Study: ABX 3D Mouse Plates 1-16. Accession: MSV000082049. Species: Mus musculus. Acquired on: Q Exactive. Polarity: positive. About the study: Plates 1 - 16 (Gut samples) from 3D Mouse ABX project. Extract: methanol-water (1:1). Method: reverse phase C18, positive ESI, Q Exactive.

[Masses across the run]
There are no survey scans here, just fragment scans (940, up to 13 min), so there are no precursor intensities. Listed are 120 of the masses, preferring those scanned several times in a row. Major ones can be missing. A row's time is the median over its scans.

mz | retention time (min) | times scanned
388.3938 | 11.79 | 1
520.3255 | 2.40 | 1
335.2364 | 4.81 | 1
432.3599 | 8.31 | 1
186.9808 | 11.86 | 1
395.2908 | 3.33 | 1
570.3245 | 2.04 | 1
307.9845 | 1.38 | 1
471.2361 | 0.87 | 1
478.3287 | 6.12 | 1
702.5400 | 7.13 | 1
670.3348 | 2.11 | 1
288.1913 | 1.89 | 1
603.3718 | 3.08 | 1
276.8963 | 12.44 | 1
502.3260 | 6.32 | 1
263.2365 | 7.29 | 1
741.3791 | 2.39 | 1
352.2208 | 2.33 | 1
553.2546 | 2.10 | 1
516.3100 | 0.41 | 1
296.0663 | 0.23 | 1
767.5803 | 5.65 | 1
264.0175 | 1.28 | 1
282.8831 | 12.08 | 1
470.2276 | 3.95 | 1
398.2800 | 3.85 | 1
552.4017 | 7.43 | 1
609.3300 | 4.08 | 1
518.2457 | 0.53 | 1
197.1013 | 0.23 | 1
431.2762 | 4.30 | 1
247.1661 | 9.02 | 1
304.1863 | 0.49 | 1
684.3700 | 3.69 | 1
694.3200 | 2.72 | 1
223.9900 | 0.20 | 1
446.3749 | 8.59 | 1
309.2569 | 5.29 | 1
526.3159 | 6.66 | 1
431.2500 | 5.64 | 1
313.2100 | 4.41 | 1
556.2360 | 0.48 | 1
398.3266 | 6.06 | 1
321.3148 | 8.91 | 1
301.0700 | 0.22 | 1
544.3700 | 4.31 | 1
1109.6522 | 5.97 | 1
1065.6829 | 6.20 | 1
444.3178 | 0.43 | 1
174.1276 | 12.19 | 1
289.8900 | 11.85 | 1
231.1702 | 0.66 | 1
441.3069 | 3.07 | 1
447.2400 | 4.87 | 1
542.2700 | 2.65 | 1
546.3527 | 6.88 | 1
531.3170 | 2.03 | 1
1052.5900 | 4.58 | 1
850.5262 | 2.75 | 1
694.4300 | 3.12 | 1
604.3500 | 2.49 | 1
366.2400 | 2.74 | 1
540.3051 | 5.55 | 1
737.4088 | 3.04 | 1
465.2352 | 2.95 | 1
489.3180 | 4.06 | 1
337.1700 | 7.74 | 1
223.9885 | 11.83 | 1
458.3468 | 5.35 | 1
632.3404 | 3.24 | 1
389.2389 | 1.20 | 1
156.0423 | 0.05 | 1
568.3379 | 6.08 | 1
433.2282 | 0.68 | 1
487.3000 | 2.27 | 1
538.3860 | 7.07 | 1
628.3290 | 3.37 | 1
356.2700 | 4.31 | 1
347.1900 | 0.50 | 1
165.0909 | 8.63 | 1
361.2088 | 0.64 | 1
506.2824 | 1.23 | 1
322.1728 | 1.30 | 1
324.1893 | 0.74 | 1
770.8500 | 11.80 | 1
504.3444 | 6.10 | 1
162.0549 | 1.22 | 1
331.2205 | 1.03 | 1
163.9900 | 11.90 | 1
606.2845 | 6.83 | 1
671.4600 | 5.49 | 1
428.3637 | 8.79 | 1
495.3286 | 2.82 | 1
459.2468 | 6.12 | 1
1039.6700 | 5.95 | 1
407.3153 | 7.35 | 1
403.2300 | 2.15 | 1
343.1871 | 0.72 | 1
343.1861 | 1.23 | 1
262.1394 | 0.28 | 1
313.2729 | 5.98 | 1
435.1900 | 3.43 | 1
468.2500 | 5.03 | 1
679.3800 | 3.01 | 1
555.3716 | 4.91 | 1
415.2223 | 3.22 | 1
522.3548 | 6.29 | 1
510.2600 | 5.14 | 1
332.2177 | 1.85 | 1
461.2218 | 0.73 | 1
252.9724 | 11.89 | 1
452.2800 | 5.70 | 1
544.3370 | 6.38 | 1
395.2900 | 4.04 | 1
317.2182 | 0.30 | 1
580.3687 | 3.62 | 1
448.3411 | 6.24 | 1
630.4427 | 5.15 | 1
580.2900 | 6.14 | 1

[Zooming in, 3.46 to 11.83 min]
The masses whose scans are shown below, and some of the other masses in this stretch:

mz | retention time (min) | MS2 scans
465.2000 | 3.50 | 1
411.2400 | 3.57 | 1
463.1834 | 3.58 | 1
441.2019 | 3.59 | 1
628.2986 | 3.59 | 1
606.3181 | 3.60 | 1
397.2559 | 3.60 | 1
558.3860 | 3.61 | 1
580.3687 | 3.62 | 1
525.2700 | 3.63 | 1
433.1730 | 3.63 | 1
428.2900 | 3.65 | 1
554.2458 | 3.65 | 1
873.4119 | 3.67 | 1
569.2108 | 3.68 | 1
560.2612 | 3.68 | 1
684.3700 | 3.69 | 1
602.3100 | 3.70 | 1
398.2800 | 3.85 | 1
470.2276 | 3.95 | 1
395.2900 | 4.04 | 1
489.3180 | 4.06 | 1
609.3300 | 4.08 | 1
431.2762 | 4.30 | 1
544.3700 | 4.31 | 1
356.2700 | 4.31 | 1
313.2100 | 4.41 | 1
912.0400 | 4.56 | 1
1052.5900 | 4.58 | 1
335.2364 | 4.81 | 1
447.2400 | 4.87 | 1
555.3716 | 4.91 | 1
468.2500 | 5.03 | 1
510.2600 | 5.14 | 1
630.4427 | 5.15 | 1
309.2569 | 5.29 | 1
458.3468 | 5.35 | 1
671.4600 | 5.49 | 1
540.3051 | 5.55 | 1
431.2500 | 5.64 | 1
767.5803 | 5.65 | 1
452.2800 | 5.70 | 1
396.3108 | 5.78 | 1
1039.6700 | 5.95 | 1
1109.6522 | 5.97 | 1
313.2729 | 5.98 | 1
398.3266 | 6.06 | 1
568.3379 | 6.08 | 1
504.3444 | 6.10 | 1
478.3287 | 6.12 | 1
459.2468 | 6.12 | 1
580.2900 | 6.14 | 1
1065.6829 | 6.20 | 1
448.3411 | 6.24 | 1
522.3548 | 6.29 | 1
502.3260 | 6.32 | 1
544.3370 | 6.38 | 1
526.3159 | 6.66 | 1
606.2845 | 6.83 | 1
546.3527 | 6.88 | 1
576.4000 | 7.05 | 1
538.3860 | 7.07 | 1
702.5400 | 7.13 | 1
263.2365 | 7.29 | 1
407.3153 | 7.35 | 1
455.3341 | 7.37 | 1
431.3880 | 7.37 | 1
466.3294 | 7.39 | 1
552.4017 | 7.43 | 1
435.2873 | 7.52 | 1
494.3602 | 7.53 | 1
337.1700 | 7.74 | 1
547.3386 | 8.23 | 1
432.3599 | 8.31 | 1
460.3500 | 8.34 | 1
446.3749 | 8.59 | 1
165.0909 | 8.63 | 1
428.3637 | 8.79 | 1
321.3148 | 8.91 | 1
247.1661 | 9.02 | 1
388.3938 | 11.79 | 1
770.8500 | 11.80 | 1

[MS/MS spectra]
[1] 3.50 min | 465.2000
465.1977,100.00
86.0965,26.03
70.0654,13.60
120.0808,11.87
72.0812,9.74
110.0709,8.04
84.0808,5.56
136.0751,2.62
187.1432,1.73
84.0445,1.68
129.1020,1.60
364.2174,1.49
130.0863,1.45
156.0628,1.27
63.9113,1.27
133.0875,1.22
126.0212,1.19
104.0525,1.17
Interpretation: Ion C24H30N2NaO6+, likely [M+Na]+ of C24H30N2O6; structure open. Another ion of the same compound would help confirm this. (p = 0.90).
Assigned peaks:
70.0654 = C4H8N+
72.0812 = C4H10N+
84.0445 = C4H6NO+
84.0808 = C5H10N+
86.0965 = C5H12N+
120.0808 = C8H10N+
129.1020 = C6H13N2O+
130.0863 = C6H12NO2+
136.0751 = C8H10NO+
156.0628 = C5H11NNaO3+
187.1432 = C9H19N2O2+
465.1977 = precursor

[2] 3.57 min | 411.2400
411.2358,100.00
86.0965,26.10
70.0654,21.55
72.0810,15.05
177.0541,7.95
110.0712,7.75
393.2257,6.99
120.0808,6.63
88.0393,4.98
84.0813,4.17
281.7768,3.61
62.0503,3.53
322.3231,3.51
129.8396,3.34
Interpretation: By mass alone: 120.0808 C8H10N+, 110.0712 C5H8N3+, 88.0393 C3H6NO2+, 86.0965 C5H12N+, 84.0813 C5H10N+, 72.0810 C4H10N+, 70.0654 C4H8N+. Commonly read as 120.0808 (phenylalanine immonium), 110.0712 (histidine immonium), 86.0965 (leucine or isoleucine immonium), though other structures fit. Ranked ion formulas (unconfirmed): C23H31N4O3+ 0.15. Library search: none.

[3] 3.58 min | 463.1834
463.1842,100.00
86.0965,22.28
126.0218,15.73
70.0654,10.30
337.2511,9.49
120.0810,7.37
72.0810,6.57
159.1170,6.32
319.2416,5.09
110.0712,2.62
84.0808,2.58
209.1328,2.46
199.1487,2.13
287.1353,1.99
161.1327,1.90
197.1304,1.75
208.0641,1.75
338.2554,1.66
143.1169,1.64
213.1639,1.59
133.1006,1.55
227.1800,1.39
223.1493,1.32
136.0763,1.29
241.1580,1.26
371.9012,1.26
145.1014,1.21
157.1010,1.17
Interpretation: [M+Na]+ of C24H28N2O6; best candidate, uncertain: Diferuloyl putrescine, COc1cc(C=CC(=O)NCCCCNC(=O)C=Cc2ccc(O)c(OC)c2)ccc1O. (p = 0.63).
Chance of each structure for C24H28N2O6 [M+Na]+:
Diferuloyl putrescine, COc1cc(C=CC(=O)NCCCCNC(=O)C=Cc2ccc(O)c(OC)c2)ccc1O: 0.63
COc1ccc(C=CC(=O)NCCCCNC(=O)C=Cc2ccc(OC)c(O)c2)cc1O: 0.05
none of these: 0.32
Assigned peaks:
70.0654 = C4H8N+
72.0810 = C4H10N+
84.0808 = C5H10N+
86.0965 = C5H12N+
120.0810 = C8H10N+
133.1006 = C10H13+
136.0763 = C8H10NO+
145.1014 = C11H13+
157.1010 = C12H13+
159.1170 = C12H15+
161.1327 = C12H17+
199.1487 = C15H19+
209.1328 = C16H17+
213.1639 = C16H21+
223.1493 = C17H19+
227.1800 = C17H23+
241.1580 = C17H21O+
287.1353 = C14H20N2NaO3+
463.1842 = precursor

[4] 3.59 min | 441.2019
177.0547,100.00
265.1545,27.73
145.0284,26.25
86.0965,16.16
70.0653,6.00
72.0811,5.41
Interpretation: Elutes with scan 3, and the two masses fit one molecule, C24H28N2O6, as [M+Na]+ there and [M+H]+ here. Tentative: Diferuloyl putrescine (C24H28N2O6, [M+H]+), COc1cc(C=CC(=O)NCCCCNC(=O)C=Cc2ccc(O)c(OC)c2)ccc1O, or a close isomer.
Assigned peaks:
145.0284 = C9H5O2+
177.0547 = C10H9O3+
265.1545 = C14H21N2O3+

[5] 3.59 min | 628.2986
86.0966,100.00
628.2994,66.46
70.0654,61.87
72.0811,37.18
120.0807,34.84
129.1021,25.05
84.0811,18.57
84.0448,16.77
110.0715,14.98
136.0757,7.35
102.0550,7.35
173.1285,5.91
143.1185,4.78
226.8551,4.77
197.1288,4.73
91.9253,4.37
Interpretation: By mass alone: 173.1285 C8H17N2O2+, 136.0757 C8H10NO+, 120.0807 C8H10N+, 102.0550 C4H8NO2+, 86.0966 C5H12N+, 84.0811 C5H10N+, 84.0448 C4H6NO+, 72.0811 C4H10N+, 70.0654 C4H8N+. Commonly read as 120.0807 (phenylalanine immonium), 86.0966 (leucine or isoleucine immonium), 84.0811 (lysine or pipecolate immonium), though other structures fit. No confident formula. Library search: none.

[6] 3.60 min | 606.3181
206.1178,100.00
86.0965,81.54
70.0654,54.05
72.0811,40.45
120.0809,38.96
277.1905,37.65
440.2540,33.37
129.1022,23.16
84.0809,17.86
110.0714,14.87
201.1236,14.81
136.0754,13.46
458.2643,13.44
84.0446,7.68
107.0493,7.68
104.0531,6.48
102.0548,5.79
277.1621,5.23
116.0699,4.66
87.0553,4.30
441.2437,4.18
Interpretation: By mass alone: 129.1022 C6H13N2O+, 120.0809 C8H10N+, 110.0714 C5H8N3+, 107.0493 C7H7O+, 102.0548 C4H8NO2+, 86.0965 C5H12N+, 84.0809 C5H10N+, 84.0446 C4H6NO+, 72.0811 C4H10N+, 70.0654 C4H8N+. Commonly read as 120.0809 (phenylalanine immonium), 86.0965 (leucine or isoleucine immonium), 84.0809 (lysine or pipecolate immonium), though other structures fit. No confident formula. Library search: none.

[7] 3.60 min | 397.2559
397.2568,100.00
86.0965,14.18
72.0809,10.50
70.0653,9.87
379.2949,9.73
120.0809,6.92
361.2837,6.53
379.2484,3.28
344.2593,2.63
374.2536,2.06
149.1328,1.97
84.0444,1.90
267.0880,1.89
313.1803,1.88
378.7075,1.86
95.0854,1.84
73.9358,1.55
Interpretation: By mass alone: 149.1328 C11H17+, 120.0809 C8H10N+, 95.0854 C7H11+, 86.0965 C5H12N+, 84.0444 C4H6NO+, 72.0809 C4H10N+, 70.0653 C4H8N+. Commonly read as 120.0809 (phenylalanine immonium), 86.0965 (leucine or isoleucine immonium), 70.0653 (proline immonium), though other structures fit. No confident formula. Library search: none.

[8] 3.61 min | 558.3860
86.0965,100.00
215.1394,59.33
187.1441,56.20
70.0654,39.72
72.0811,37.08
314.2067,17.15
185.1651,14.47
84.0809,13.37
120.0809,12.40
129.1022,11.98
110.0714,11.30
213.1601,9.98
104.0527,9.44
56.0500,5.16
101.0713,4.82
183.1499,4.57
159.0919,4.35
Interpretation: Ion C27H52N5O7+, likely [M+H]+ of C27H51N5O7; structure open. (p = 0.96).
Assigned peaks:
56.0500 = C3H6N+
70.0654 = C4H8N+
72.0811 = C4H10N+
84.0809 = C5H10N+
86.0965 = C5H12N+
101.0713 = C4H9N2O+
110.0714 = C5H8N3+
120.0809 = C8H10N+
129.1022 = C6H13N2O+
159.0919 = C10H11N2+
183.1499 = C10H19N2O+
185.1651 = C10H21N2O+
187.1441 = C9H19N2O2+
213.1601 = C11H21N2O2+
215.1394 = C10H19N2O3+
314.2067 = C15H28N3O4+

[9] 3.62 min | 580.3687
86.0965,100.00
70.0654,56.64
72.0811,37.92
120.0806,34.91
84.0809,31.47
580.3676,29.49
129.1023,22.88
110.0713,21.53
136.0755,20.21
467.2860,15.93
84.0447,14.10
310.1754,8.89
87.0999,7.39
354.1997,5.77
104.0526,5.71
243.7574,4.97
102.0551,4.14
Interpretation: Elutes with scan 8, and the two masses fit one molecule, C27H51N5O7, as [M+H]+ there and [M+Na]+ here. From this scan alone: By mass alone: 129.1023 C6H13N2O+, 120.0806 C8H10N+, 110.0713 C5H8N3+, 86.0965 C5H12N+, 84.0809 C5H10N+, 84.0447 C4H6NO+, 72.0811 C4H10N+, 70.0654 C4H8N+. Commonly read as 120.0806 (phenylalanine immonium), 110.0713 (histidine immonium), 86.0965 (leucine or isoleucine immonium), though other structures fit. Ranked ion formulas (unconfirmed): C29H50N5O7+ 0.11. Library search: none.

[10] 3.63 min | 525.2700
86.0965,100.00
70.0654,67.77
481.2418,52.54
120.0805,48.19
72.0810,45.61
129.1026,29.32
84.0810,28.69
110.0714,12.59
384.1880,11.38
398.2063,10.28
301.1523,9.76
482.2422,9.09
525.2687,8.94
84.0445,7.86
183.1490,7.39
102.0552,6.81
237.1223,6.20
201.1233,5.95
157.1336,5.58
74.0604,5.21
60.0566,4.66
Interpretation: Best ion formula, uncertain: C26H38N4NaO6+. (p = 0.65).
Assigned peaks:
70.0654 = C4H8N+
72.0810 = C4H10N+
74.0604 = C3H8NO+
84.0445 = C4H6NO+
84.0810 = C5H10N+
86.0965 = C5H12N+
102.0552 = C4H8NO2+
110.0714 = C5H8N3+
120.0805 = C8H10N+
129.1026 = C6H13N2O+
157.1336 = C8H17N2O+
183.1490 = C10H19N2O+
201.1233 = C9H17N2O3+
237.1223 = C12H17N2O3+
301.1523 = C15H22N2NaO3+
384.1880 = C19H27N3NaO4+
481.2418 = C24H34N4NaO5+ (C2H4O lost)
525.2687 = precursor

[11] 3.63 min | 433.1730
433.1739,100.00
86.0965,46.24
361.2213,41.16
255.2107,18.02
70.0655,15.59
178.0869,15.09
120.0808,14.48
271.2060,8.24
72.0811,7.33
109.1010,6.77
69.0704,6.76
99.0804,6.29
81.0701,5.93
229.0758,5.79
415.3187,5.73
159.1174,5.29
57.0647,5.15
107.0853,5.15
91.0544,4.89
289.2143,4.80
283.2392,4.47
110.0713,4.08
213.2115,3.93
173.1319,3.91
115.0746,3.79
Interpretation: Best ion formula, uncertain: C23H26N2NaO5+. A better scan would help confirm this. (p = 0.70).
Assigned peaks:
69.0704 = C5H9+
70.0655 = C4H8N+
72.0811 = C4H10N+
81.0701 = C6H9+
86.0965 = C5H12N+
91.0544 = C7H7+
99.0804 = C6H11O+
107.0853 = C8H11+
109.1010 = C8H13+
115.0746 = C6H11O2+
120.0808 = C8H10N+
159.1174 = C12H15+
173.1319 = C13H17+
178.0869 = C10H12NO2+
229.0758 = C16H9N2+
433.1739 = precursor

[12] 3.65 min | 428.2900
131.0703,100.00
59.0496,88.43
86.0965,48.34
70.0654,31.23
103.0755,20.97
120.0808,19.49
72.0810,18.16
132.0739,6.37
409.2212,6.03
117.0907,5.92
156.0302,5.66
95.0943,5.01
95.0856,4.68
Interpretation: Ranked ion formulas (unconfirmed): C25H38N3O3+ 0.72. If right, neutral C25H37N3O3, [M+H]+. If C25H38N3O3+: assigned product ions: 131.0703 C6H11O3+, 120.0808 C8H10N+, 117.0907 C6H13O2+, 103.0755 C5H11O2+, 95.0856 C7H11+, 86.0965 C5H12N+, 72.0810 C4H10N+, 70.0654 C4H8N+, 59.0496 C3H7O+. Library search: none.

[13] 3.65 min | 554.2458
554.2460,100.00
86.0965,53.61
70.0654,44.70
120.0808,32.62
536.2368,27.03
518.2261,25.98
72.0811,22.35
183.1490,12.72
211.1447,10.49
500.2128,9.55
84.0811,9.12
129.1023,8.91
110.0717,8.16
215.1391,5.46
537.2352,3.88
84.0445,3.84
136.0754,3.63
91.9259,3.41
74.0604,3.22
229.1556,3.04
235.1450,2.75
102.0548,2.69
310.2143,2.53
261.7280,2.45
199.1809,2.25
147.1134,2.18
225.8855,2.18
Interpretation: Mass differences fit H2O to 536.2368, 2 H2O to 518.2261, 3 H2O to 500.2128. By mass alone: 129.1023 C6H13N2O+, 120.0808 C8H10N+, 102.0548 C4H8NO2+, 86.0965 C5H12N+, 84.0811 C5H10N+, 84.0445 C4H6NO+, 74.0604 C3H8NO+, 72.0811 C4H10N+, 70.0654 C4H8N+. Commonly read as 120.0808 (phenylalanine immonium), 86.0965 (leucine or isoleucine immonium), 84.0811 (lysine or pipecolate immonium), though other structures fit. Ranked ion formulas (unconfirmed): C27H37N3NaO8+ 0.21. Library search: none.

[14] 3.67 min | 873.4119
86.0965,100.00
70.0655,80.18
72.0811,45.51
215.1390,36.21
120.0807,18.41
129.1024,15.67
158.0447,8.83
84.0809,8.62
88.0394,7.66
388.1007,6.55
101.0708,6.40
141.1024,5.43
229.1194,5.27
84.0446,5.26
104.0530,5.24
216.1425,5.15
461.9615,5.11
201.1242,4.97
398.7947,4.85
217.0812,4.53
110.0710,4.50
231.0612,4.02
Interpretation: Best ion formula, uncertain: C42H58N8NaO11+. Another ion of the same compound would help confirm this. (p = 0.75).
Assigned peaks:
70.0655 = C4H8N+
72.0811 = C4H10N+
84.0446 = C4H6NO+
84.0809 = C5H10N+
86.0965 = C5H12N+
88.0394 = C3H6NO2+
101.0708 = C4H9N2O+
110.0710 = C5H8N3+
120.0807 = C8H10N+
129.1024 = C6H13N2O+
141.1024 = C7H13N2O+
215.1390 = C10H19N2O3+

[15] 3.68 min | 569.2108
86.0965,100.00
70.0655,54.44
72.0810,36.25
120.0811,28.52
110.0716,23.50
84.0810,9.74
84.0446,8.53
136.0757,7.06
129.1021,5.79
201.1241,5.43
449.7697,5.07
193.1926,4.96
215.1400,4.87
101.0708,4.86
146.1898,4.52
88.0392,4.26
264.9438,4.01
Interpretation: By mass alone: 136.0757 C8H10NO+, 120.0811 C8H10N+, 86.0965 C5H12N+, 84.0810 C5H10N+, 84.0446 C4H6NO+, 72.0810 C4H10N+, 70.0655 C4H8N+. Commonly read as 120.0811 (phenylalanine immonium), 86.0965 (leucine or isoleucine immonium), 70.0655 (proline immonium), though other structures fit. No confident formula. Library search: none.

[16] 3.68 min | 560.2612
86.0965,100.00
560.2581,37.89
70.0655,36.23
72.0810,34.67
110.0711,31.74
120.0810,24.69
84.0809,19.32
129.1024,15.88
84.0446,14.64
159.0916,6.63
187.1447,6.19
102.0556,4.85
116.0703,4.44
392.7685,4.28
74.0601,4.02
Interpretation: By mass alone: 159.0916 C10H11N2+, 129.1024 C6H13N2O+, 120.0810 C8H10N+, 110.0711 C5H8N3+, 86.0965 C5H12N+, 84.0809 C5H10N+, 84.0446 C4H6NO+, 72.0810 C4H10N+, 70.0655 C4H8N+. Commonly read as 120.0810 (phenylalanine immonium), 110.0711 (histidine immonium), 86.0965 (leucine or isoleucine immonium), though other structures fit. No confident formula. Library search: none.

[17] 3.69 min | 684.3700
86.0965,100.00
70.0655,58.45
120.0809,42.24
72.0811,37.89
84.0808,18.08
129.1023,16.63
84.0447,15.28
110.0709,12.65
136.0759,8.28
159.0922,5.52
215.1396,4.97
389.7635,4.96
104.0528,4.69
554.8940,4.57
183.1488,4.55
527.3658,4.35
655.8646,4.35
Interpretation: By mass alone: 159.0922 C10H11N2+, 136.0759 C8H10NO+, 129.1023 C6H13N2O+, 120.0809 C8H10N+, 110.0709 C5H8N3+, 86.0965 C5H12N+, 84.0808 C5H10N+, 84.0447 C4H6NO+, 72.0811 C4H10N+, 70.0655 C4H8N+. Commonly read as 120.0809 (phenylalanine immonium), 86.0965 (leucine or isoleucine immonium), 84.0808 (lysine or pipecolate immonium), though other structures fit. No confident formula. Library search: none.

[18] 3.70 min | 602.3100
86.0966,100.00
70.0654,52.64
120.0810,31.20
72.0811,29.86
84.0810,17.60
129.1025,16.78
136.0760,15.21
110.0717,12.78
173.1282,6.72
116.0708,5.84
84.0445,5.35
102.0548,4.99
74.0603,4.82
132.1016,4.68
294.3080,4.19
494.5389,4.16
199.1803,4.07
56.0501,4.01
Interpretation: Best ion formula, uncertain: C28H48N3O9S+. The call may need more than this one scan. (p = 0.51).
Assigned peaks:
56.0501 = C3H6N+
70.0654 = C4H8N+
72.0811 = C4H10N+
74.0603 = C3H8NO+
84.0445 = C4H6NO+
84.0810 = C5H10N+
86.0966 = C5H12N+
102.0548 = C4H8NO2+
110.0717 = C5H8N3+
116.0708 = C5H10NO2+
120.0810 = C8H10N+
129.1025 = C6H13N2O+
132.1016 = C6H14NO2+
136.0760 = C8H10NO+
173.1282 = C8H17N2O2+
199.1803 = C11H23N2O+

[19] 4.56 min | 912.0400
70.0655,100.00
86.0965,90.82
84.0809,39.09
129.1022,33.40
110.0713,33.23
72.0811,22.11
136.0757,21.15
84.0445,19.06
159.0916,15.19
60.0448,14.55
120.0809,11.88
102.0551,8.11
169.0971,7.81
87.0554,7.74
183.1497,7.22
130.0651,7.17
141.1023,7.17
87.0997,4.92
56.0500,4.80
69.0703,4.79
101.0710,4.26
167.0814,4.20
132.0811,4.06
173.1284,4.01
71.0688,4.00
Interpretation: By mass alone: 159.0916 C10H11N2+, 141.1023 C7H13N2O+, 136.0757 C8H10NO+, 130.0651 C9H8N+, 129.1022 C6H13N2O+, 120.0809 C8H10N+, 110.0713 C5H8N3+, 102.0551 C4H8NO2+, 87.0554 C3H7N2O+, 86.0965 C5H12N+, 84.0809 C5H10N+, 84.0445 C4H6NO+, 72.0811 C4H10N+, 70.0655 C4H8N+, 60.0448 C2H6NO+. Commonly read as 159.0916 (tryptophan immonium), 136.0757 (tyrosine immonium), 110.0713 (histidine immonium), though other structures fit. No confident formula. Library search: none.

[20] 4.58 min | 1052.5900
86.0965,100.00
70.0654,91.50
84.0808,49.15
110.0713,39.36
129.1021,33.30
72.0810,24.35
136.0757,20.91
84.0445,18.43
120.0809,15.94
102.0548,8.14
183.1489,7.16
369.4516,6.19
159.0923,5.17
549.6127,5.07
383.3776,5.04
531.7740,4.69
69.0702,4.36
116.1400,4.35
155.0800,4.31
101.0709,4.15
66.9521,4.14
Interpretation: By mass alone: 159.0923 C10H11N2+, 136.0757 C8H10NO+, 120.0809 C8H10N+, 110.0713 C5H8N3+, 102.0548 C4H8NO2+, 86.0965 C5H12N+, 84.0808 C5H10N+, 84.0445 C4H6NO+, 72.0810 C4H10N+, 70.0654 C4H8N+. Commonly read as 136.0757 (tyrosine immonium), 120.0809 (phenylalanine immonium), 110.0713 (histidine immonium), though other structures fit. No confident formula. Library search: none.

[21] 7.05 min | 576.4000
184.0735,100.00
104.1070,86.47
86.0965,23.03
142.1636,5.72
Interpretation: Ion C30H59NO7P+, likely [M+H]+ of C30H58NO7P; structure open. (p = 0.96). Class: Glycerophospholipids.
Assigned peaks:
86.0965 = C5H12N+
104.1070 = C5H14NO+
184.0735 = C5H15NO4P+

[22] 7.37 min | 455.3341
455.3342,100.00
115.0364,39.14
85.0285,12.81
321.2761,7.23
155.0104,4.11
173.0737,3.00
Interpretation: Ion C24H48NaO6+, likely [M+Na]+ of C24H48O6; structure open. (p = 0.98).
Assigned peaks:
85.0285 = C4H5O2+
115.0364 = C3H8NaO3+
321.2761 = C19H38NaO2+
455.3342 = precursor

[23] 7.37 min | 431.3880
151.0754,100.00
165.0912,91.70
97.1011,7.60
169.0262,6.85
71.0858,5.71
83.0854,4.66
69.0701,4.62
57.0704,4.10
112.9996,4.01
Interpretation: Composition C29H51O2+; not identified further. (p = 1.00). Class: Prenol lipids.
Chance of each structure for C29H50O2 [M+H]+:
alpha-Tocopherol, Cc1c(C)c2c(c(C)c1O)CCC(C)(CCCC(C)CCCC(C)CCCC(C)C)O2: 0.08
CCc1c(O)cc(C)c2c1CCC(C)(CCCC(C)CCCC(C)CCCC(C)C)O2: 0.04
CC1=C(C)C(=O)C(CCC(C)(C)CCCC(C)CCCC(C)CCCC(C)C)=CC1=O (in silico): 0.03
none of these: 0.85
Assigned peaks:
57.0704 = C4H9+
69.0701 = C5H9+
71.0858 = C5H11+
83.0854 = C6H11+
97.1011 = C7H13+
151.0754 = C9H11O2+
165.0912 = C10H13O2+

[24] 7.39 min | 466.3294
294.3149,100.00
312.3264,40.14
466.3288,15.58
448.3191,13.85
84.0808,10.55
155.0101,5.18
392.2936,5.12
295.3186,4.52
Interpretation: Ion C23H49NO6P+, likely [M+H]+ of C23H48NO6P; structure open. (p = 0.95).
Assigned peaks:
84.0808 = C5H10N+
155.0101 = C3H8O5P+
294.3149 = C20H40N+
312.3264 = C20H42NO+
392.2936 = C20H43NO4P+ (C3H6O2 lost)
448.3191 = C23H47NO5P+ (H2O lost)
466.3288 = precursor

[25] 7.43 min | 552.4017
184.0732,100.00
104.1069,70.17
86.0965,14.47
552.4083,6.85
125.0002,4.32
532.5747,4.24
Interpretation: [M+H]+ of LPC 20:0, C28H58NO7P (rule-based lipid annotation).
Assigned peaks:
86.0965 = C5H12N+
104.1069 = C5H14NO+
125.0002 = C2H6O4P+
184.0732 = C5H15NO4P+
552.4083 = precursor

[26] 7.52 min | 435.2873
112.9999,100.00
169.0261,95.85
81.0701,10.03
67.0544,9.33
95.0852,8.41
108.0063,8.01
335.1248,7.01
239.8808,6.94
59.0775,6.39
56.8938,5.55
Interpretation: Ion C22H44O6P+, likely [M+H]+ of C22H43O6P; structure open. (p = 0.95).
Chance of each structure for C22H43O6P [M+H]+:
CCCCCCCCC=CCCCCCCC=COCC(O)COP(=O)(O)OC (in silico): 0.15
none of these: 0.85
Assigned peaks:
67.0544 = C5H7+
81.0701 = C6H9+
95.0852 = C7H11+
112.9999 = CH6O4P+
169.0261 = C4H10O5P+

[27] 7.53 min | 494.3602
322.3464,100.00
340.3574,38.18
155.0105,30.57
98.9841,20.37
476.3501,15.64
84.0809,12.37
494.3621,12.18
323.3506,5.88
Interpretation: Tentative: LPE O-20:1 (C25H52NO6P, [M+H]+).
Assigned peaks:
84.0809 = C5H10N+
155.0105 = C3H8O5P+
322.3464 = C22H44N+
340.3574 = C22H46NO+
494.3621 = precursor

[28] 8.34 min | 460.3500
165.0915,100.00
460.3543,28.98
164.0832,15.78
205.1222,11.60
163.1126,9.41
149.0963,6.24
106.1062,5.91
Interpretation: Best ion formula, uncertain: C29H47O4+. The selected precursor is its M+1 isotope peak. (p = 0.68)

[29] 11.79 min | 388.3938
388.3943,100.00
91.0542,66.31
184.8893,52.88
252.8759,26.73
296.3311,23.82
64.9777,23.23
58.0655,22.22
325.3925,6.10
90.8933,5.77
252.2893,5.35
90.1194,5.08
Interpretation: By mass alone: 91.0542 C7H7+, 58.0655 C3H8N+. Commonly read as 91.0542 (benzyl or tropylium), though other structures fit. No confident formula. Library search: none.

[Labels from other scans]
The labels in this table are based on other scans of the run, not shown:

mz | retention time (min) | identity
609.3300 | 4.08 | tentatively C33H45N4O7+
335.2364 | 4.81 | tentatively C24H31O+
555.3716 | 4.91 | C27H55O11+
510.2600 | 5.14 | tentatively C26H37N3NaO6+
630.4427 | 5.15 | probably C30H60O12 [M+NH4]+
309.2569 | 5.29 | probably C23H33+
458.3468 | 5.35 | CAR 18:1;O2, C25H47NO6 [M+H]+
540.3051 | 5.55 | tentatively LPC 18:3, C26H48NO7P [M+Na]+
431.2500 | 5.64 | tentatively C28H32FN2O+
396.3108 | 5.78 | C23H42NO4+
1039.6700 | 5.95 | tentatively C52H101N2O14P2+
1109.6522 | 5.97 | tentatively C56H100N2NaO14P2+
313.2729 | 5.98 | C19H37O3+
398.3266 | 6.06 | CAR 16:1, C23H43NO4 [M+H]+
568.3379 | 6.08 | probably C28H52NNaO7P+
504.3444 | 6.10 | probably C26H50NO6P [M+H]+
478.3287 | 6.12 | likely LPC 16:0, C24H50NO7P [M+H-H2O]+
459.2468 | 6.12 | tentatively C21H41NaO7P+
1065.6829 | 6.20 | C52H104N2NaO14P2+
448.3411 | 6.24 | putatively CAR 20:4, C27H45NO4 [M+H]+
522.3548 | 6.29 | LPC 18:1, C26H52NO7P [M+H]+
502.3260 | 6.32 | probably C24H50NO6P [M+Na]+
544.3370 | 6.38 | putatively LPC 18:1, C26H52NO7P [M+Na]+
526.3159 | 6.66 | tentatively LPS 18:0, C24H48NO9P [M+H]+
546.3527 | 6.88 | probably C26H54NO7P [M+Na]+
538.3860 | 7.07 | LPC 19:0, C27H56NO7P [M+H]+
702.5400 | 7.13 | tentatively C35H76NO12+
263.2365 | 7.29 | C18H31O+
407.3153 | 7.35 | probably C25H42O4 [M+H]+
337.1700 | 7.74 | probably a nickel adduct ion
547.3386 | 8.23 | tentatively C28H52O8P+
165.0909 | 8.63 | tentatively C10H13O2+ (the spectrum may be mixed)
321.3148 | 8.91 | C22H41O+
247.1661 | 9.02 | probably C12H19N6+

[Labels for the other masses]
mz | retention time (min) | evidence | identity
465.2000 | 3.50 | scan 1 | probably C24H30N2O6 [M+Na]+
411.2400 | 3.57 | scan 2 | unknown
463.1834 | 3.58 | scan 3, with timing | probably [M+Na]+ of the molecule that gives 441.2019 (tentatively Diferuloyl putrescine or an isomer)
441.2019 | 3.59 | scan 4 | tentatively Diferuloyl putrescine or an isomer, C24H28N2O6 [M+H]+
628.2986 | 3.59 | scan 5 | unknown
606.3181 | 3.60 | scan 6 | unknown
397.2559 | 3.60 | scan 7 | unknown
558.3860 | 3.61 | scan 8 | probably C27H51N5O7 [M+H]+
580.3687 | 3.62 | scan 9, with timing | probably [M+Na]+ of the molecule that gives 558.3860 (C27H51N5O7)
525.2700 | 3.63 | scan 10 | tentatively C26H38N4NaO6+
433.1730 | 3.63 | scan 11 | tentatively C23H26N2NaO5+
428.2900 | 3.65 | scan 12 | unknown
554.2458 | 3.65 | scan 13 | unknown
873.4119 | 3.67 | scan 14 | tentatively C42H58N8NaO11+
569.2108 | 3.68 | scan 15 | unknown
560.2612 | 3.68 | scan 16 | unknown
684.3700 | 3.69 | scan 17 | unknown
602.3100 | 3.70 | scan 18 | tentatively C28H48N3O9S+
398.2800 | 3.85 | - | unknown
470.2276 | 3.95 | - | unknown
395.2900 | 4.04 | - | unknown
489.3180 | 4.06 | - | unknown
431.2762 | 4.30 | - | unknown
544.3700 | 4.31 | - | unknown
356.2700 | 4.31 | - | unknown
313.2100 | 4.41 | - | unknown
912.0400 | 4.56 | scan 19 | unknown
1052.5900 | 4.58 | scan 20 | unknown
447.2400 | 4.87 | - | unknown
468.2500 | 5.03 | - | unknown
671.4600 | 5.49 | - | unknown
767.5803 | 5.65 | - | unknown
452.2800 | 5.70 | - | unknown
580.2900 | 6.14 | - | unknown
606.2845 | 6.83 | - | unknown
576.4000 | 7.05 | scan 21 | probably C30H58NO7P [M+H]+
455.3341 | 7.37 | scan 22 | probably C24H48O6 [M+Na]+
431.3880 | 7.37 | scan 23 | C29H51O2+
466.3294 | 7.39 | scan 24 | probably C23H48NO6P [M+H]+
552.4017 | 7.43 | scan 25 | LPC 20:0, C28H58NO7P [M+H]+
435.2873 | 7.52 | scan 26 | probably C22H43O6P [M+H]+
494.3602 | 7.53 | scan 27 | tentatively LPE O-20:1 or an isomer, C25H52NO6P [M+H]+
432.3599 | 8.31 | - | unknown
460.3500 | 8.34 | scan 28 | perhaps an isotope peak of C29H47O4+
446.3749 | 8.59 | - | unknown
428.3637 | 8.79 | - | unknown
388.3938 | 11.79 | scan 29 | unknown
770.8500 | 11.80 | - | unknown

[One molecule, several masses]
- At 3.59 min, 2 masses probably come from one molecule, tentatively Diferuloyl putrescine or an isomer (C24H28N2O6): 441.2019 [M+H]+ and 463.1834 [M+Na]+.
- At 3.61 min, 2 masses probably come from one molecule, C27H51N5O7: 558.3860 [M+H]+ and 580.3687 [M+Na]+.